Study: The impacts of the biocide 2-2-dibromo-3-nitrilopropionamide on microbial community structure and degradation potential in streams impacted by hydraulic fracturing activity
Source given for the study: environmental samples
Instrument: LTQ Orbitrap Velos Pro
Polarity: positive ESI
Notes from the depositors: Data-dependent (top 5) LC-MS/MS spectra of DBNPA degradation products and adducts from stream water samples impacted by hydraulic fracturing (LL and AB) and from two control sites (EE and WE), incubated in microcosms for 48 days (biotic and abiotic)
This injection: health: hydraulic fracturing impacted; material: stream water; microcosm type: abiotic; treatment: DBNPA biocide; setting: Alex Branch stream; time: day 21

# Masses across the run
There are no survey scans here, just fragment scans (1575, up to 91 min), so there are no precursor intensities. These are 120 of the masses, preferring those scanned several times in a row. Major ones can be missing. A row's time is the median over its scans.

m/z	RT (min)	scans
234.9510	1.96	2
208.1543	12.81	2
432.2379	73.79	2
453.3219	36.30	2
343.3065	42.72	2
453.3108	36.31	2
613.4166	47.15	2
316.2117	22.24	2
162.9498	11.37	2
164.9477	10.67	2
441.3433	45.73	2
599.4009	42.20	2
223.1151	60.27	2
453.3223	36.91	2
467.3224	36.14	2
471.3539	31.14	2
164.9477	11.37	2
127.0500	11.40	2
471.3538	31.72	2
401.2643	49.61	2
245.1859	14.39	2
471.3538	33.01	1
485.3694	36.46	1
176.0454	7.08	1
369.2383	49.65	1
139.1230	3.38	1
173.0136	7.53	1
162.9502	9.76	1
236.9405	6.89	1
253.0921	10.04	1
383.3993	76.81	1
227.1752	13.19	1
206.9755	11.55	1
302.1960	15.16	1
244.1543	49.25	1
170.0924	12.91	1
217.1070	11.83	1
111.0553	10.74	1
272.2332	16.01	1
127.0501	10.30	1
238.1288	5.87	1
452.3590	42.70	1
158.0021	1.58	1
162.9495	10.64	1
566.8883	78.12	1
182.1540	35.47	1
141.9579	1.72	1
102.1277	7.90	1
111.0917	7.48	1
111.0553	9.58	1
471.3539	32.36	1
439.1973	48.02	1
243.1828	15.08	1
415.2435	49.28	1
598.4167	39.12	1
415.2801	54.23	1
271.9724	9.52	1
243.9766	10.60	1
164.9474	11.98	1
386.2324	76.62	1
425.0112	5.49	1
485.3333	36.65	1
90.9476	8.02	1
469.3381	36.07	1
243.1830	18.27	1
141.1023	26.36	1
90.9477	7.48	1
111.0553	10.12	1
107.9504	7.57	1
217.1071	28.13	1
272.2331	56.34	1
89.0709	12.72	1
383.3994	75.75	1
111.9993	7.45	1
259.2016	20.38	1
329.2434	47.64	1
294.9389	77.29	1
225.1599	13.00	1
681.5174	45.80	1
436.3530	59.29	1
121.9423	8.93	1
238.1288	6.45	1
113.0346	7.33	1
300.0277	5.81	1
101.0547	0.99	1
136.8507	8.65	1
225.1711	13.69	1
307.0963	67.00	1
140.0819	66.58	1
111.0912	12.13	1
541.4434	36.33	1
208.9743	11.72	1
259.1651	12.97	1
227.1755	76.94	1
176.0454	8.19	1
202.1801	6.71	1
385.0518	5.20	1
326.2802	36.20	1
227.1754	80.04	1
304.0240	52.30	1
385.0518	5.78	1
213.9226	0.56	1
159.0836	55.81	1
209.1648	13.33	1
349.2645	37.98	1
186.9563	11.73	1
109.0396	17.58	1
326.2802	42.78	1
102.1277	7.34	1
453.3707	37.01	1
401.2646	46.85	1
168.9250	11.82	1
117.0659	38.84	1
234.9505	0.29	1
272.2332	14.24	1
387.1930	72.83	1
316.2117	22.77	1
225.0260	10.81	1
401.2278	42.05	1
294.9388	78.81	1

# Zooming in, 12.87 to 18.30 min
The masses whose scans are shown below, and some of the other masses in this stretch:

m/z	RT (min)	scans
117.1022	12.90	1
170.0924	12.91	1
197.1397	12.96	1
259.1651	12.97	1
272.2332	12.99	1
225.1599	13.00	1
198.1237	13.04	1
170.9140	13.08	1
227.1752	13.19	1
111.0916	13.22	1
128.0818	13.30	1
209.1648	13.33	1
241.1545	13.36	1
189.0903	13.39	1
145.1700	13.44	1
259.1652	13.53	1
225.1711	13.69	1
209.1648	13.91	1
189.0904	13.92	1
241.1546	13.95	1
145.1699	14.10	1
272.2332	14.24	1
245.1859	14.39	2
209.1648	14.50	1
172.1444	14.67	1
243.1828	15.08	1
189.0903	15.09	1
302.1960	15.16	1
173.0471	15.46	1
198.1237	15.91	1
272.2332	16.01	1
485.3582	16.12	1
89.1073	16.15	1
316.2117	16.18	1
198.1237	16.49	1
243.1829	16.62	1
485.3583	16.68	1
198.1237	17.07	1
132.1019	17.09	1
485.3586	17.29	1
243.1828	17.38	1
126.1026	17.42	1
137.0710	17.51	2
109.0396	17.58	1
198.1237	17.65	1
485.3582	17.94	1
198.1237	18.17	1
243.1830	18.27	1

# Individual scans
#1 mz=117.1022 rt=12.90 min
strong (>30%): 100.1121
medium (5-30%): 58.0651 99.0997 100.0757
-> Ion C5H13N2O+, likely [M+H]+ of C5H12N2O; structure open. Some main peaks are unassigned, so the spectrum may be mixed.

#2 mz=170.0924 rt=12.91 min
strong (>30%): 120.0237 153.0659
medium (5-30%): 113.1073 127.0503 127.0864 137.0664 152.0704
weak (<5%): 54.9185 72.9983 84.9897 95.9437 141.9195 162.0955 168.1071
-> Ion C7H12N3O2+, likely [M+H]+ of C7H11N3O2; structure open. Some main peaks are unassigned, so the spectrum may be mixed.

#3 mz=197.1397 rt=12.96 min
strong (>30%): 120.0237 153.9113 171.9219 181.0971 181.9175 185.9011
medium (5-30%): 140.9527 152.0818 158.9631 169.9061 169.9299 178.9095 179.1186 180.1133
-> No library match. Formula: undetermined. Neutral losses: NH3 to 180.1133, C2H7N to 152.0818.

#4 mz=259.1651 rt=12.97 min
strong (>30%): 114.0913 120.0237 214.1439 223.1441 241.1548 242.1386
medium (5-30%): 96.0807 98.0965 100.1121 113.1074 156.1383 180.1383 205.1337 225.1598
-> Ion C12H23N2O4+, likely [M+H]+ of C12H22N2O4; structure open. Confidence 0.92.
Peak assignments:
  242.1386 C12H20NO4+ loss of NH3
  241.1548 C12H21N2O3+ loss of H2O
  223.1441 C12H19N2O2+ loss of 2 H2O
  214.1439 C11H20NO3+ loss of CH3NO
  205.1337 C12H17N2O+ loss of 3 H2O
  180.1383 C11H18NO+ loss of CH5NO3
  156.1383 C9H18NO+
  114.0913 C6H12NO+
  113.1074 C6H13N2+
  100.1121 C6H14N+
  98.0965 C6H12N+
  96.0807 C6H10N+

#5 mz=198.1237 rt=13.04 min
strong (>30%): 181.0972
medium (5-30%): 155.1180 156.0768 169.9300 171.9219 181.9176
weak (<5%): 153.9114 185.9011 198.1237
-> Ion C9H16N3O2+, likely [M+H]+ of C9H15N3O2; structure open. Confidence 0.76.
Peak assignments:
  198.1237 precursor
  181.0972 C9H13N2O2+ loss of NH3
  156.0768 C6H10N3O2+ loss of C3H6
  155.1180 C8H15N2O+ loss of HNCO

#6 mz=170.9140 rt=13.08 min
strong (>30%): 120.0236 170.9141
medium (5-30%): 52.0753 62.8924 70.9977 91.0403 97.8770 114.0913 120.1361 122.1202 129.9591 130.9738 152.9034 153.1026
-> Reads as inorganic or metal-containing ion. A better scan would help confirm this. Confidence 0.73.

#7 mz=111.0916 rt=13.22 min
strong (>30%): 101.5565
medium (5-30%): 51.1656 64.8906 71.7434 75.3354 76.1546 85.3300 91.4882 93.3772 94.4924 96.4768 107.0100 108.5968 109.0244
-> The ion is C6H11N2+. Some main peaks are unassigned, so the spectrum may be mixed.

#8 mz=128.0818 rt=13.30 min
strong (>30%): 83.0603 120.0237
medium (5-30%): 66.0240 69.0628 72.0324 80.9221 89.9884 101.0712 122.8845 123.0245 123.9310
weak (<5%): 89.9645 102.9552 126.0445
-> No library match. Formula: undetermined. Neutral losses: CH3NO to 83.0603. By mass alone: 101.0712 C4H9N2O+, 83.0603 C4H7N2+.

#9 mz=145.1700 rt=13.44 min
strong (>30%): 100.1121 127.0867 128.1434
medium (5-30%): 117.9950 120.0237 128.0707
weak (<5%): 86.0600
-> Ion C8H21N2+, likely [M+H]+ of C8H20N2; structure open. Confidence 0.86. Class: Organonitrogen compounds. A better scan would help confirm this.
Peak assignments:
  128.1434 C8H18N+ loss of NH3
  100.1121 C6H14N+ loss of C2H7N
Possible structures for C8H20N2 [M+H]+ (probability):
  N',N'-diethylbutane-1,4-diamine, CCN(CC)CCCCN (16%)
  none of these (84%)

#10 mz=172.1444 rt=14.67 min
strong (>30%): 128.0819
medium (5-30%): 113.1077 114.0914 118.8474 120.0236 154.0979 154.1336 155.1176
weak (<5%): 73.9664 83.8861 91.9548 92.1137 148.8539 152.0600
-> Ion C8H18N3O+, likely [M+H]+ of C8H17N3O; structure open. Confidence 0.77.
Peak assignments:
  155.1176 C8H15N2O+ loss of NH3
  154.1336 C8H16N3+ loss of H2O
  128.0819 C5H10N3O+ loss of C3H8
  114.0914 C6H12NO+ loss of C2H6N2
  113.1077 C6H13N2+ loss of C2H5NO
Possible structures for C8H17N3O [M+H]+ (probability):
  (heptan-4-ylideneamino)urea, CCCC(CCC)=NNC(N)=O (5%)
  [(E)-[(2R)-2-methylhexylidene]amino]urea, CCCCC(C)C=NNC(N)=O (4%)
  2,3-diamino-1-piperidin-1-ylpropan-1-one, NCC(N)C(=O)N1CCCCC1 (3%)
  none of these (88%)

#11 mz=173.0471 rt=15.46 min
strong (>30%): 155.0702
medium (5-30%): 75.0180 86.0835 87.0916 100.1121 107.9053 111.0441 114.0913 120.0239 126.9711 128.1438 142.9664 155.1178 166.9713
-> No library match. Formula: undetermined.

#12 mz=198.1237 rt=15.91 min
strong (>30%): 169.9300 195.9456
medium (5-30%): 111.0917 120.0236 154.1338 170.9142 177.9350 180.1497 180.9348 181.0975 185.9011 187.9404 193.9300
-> Best ion formula, uncertain: C9H16N3O2+. Some main peaks are unassigned, so the spectrum may be mixed.

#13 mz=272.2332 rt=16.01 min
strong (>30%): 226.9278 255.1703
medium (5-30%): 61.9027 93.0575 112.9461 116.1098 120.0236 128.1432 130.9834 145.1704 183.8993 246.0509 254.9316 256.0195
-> Reads as inorganic or metal-containing ion. A better scan would help confirm this. Confidence 0.53.

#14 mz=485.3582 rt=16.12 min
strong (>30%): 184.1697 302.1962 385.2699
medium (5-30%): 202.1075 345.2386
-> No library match. Candidate ion formulas, none certain: C26H49N2O6+ 0.46.

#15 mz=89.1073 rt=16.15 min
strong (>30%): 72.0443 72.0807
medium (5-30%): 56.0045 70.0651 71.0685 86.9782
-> Best ion formula, uncertain: C4H13N2+. Some main peaks are unassigned, so the spectrum may be mixed.

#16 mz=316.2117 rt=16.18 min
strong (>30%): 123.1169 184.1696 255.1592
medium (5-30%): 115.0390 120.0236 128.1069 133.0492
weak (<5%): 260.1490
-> [M+H]+ of C16H29NO5; a weak lead is COC(=O)CCC(=O)OCCN1C(C)(C)CC(O)CC1(C)C or something close to it. Confidence 0.50. Class: Fatty Acyls.
Peak assignments:
  260.1490 C12H22NO5+ loss of C4H8
  255.1592 C14H23O4+ loss of C2H7NO
  184.1696 C11H22NO+
  133.0492 C5H9O4+
  128.1069 C7H14NO+
  123.1169 C9H15+
  115.0390 C5H7O3+
Possible structures for C16H29NO5 [M+H]+ (probability):
  COC(=O)CCC(=O)OCCN1C(C)(C)CC(O)CC1(C)C (26%)
  C=C(CC(=O)OC)OOCCN1C(C)(C)CC(O)CC1(C)C (12%)
  COC(=O)CCC(=O)OCCN1C(C)(C)CCC(O)C1(C)C (4%)
  none of these (58%)

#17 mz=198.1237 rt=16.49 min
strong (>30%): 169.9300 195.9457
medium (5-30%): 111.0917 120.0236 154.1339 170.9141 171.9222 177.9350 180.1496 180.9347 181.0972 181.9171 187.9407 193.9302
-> Best ion formula, uncertain: C9H16N3O2+. Some main peaks are unassigned, so the spectrum may be mixed.

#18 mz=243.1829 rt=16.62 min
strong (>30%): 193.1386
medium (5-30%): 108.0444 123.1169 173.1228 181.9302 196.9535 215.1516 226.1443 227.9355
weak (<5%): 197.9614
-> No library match. Formula: undetermined. Neutral losses: C2H4 to 215.1516. By mass alone: 123.1169 C9H15+.

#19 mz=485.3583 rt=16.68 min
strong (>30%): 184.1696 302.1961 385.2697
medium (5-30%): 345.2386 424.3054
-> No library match. Candidate ion formulas, none certain: C26H49N2O6+ 0.45.

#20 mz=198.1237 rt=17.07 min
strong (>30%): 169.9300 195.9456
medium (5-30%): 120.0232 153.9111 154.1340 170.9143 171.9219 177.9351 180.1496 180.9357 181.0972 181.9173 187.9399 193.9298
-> Best ion formula, uncertain: C9H16N3O2+. Some main peaks are unassigned, so the spectrum may be mixed.

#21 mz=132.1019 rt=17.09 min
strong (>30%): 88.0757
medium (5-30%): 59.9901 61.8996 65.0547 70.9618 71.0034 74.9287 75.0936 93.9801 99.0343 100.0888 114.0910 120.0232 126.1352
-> Best ion formula, uncertain: C6H14NO2+. This spectrum alone may not be enough to confirm it. Confidence 0.84.
Peak assignments:
  114.0910 C6H12NO+ loss of H2O
  88.0757 C4H10NO+ loss of C2H4O
Possible structures for C6H13NO2 [M+H]+ (probability):
  4-(2-Hydroxyethyl)morpholine, OCCN1CCOCC1 (30%)
  none of these (70%)

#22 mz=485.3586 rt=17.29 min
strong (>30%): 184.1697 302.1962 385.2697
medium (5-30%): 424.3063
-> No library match. Candidate ion formulas, none certain: C26H49N2O6+ 0.38.

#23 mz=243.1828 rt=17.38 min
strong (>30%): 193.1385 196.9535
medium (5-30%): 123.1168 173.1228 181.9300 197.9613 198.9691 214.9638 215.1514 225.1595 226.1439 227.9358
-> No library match. Formula: undetermined. Neutral losses: C2H4 to 215.1514. By mass alone: 123.1168 C9H15+.

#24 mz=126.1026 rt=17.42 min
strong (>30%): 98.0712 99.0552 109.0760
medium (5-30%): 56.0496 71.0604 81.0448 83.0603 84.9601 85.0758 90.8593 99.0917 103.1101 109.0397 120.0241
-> Ion C6H12N3+, likely [M+H]+ of C6H11N3; structure open. Confidence 0.95.
Peak assignments:
  109.0760 C6H9N2+ loss of NH3
  99.0917 C5H11N2+ loss of HCN
  98.0712 C4H8N3+ loss of C2H4
  85.0758 C4H9N2+ loss of C2H3N
  83.0603 C4H7N2+ loss of C2H5N
  81.0448 C4H5N2+ loss of C2H7N
  71.0604 C3H7N2+ loss of C3H5N
  56.0496 C3H6N+ loss of C3H6N2

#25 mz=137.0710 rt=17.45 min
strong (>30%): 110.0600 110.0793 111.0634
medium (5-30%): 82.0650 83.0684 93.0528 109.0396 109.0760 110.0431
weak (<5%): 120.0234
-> Best ion formula, uncertain: C7H9N2O+. Some main peaks are unassigned, so the spectrum may be mixed.

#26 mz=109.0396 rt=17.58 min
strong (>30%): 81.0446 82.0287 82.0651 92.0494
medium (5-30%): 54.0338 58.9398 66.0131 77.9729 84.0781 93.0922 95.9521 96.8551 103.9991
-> Ion C5H5N2O+, likely [M+H]+ of C5H4N2O; structure open. Confidence 0.79.
Peak assignments:
  82.0287 C4H4NO+ loss of HCN
  81.0446 C4H5N2+ loss of CO
  54.0338 C3H4N+ loss of C2HNO

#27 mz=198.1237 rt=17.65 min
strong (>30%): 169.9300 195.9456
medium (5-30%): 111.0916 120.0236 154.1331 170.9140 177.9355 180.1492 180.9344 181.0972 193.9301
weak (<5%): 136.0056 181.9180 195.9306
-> Best ion formula, uncertain: C9H16N3O2+. Some main peaks are unassigned, so the spectrum may be mixed.

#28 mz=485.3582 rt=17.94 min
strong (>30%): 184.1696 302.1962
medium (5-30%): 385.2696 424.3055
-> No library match. Candidate ion formulas, none certain: C26H49N2O6+ 0.38.

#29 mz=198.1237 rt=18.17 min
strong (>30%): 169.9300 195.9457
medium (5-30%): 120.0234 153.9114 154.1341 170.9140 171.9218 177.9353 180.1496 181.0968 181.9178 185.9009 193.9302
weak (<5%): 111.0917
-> Best ion formula, uncertain: C9H16N3O2+. Some main peaks are unassigned, so the spectrum may be mixed.

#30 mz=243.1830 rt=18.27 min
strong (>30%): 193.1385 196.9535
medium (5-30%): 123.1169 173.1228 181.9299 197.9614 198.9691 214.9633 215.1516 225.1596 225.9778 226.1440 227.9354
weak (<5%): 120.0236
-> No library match. Formula: undetermined. Neutral losses: C2H4 to 215.1516. By mass alone: 123.1169 C9H15+.

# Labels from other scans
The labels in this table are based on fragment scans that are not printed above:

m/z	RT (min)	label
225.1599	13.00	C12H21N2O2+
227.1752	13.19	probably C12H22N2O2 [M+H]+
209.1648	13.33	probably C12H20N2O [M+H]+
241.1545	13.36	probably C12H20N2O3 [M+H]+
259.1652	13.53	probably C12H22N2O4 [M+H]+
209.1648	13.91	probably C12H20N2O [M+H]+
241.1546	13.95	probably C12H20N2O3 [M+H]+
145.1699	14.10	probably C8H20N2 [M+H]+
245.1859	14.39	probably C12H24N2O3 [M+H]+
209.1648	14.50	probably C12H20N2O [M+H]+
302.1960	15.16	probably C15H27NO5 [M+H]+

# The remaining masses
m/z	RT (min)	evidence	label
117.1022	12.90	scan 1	probably C5H12N2O [M+H]+ (the spectrum may be mixed)
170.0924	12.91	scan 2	probably C7H11N3O2 [M+H]+ (the spectrum may be mixed)
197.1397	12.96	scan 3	unknown
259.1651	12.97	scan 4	probably C12H22N2O4 [M+H]+
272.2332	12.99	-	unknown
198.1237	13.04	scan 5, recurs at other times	probably C9H15N3O2 [M+H]+ (perhaps background, or a peak's tail)
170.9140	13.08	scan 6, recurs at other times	probably an inorganic or metal-containing ion (perhaps background, or a peak's tail)
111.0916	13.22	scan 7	probably C6H11N2+ (the spectrum may be mixed)
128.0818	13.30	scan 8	unknown
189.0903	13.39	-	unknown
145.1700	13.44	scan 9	probably C8H20N2 [M+H]+
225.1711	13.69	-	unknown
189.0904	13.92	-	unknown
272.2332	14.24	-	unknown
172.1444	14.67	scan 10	probably C8H17N3O [M+H]+
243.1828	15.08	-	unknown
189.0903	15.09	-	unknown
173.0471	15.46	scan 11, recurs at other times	unknown (perhaps background, or a peak's tail)
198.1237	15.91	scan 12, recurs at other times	tentatively C9H16N3O2+ (the spectrum may be mixed) (perhaps background, or a peak's tail)
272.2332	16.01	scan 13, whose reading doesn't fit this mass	unknown
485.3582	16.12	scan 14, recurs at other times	unknown (perhaps background, or a peak's tail)
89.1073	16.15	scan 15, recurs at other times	tentatively C4H13N2+ (the spectrum may be mixed) (perhaps background, or a peak's tail)
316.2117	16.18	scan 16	tentatively COC(=O)CCC(=O)OCCN1C(C)(C)CC(O)CC1(C)C or an isomer, C16H29NO5 [M+H]+, usually a lab contaminant
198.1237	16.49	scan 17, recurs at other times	tentatively C9H16N3O2+ (the spectrum may be mixed) (perhaps background, or a peak's tail)
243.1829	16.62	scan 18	unknown
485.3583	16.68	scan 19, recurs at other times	unknown (perhaps background, or a peak's tail)
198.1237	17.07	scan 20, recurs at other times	tentatively C9H16N3O2+ (the spectrum may be mixed) (perhaps background, or a peak's tail)
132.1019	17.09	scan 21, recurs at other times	tentatively C6H14NO2+ (perhaps background, or a peak's tail)
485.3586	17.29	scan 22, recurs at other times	unknown (perhaps background, or a peak's tail)
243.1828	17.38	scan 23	unknown
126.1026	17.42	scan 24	probably C6H11N3 [M+H]+
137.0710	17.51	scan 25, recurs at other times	tentatively C7H9N2O+ (the spectrum may be mixed) (perhaps background, or a peak's tail)
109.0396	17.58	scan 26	probably C5H4N2O [M+H]+
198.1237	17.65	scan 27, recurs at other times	tentatively C9H16N3O2+ (the spectrum may be mixed) (perhaps background, or a peak's tail)
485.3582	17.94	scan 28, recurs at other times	unknown (perhaps background, or a peak's tail)
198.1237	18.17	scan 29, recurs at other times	tentatively C9H16N3O2+ (the spectrum may be mixed) (perhaps background, or a peak's tail)
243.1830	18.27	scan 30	unknown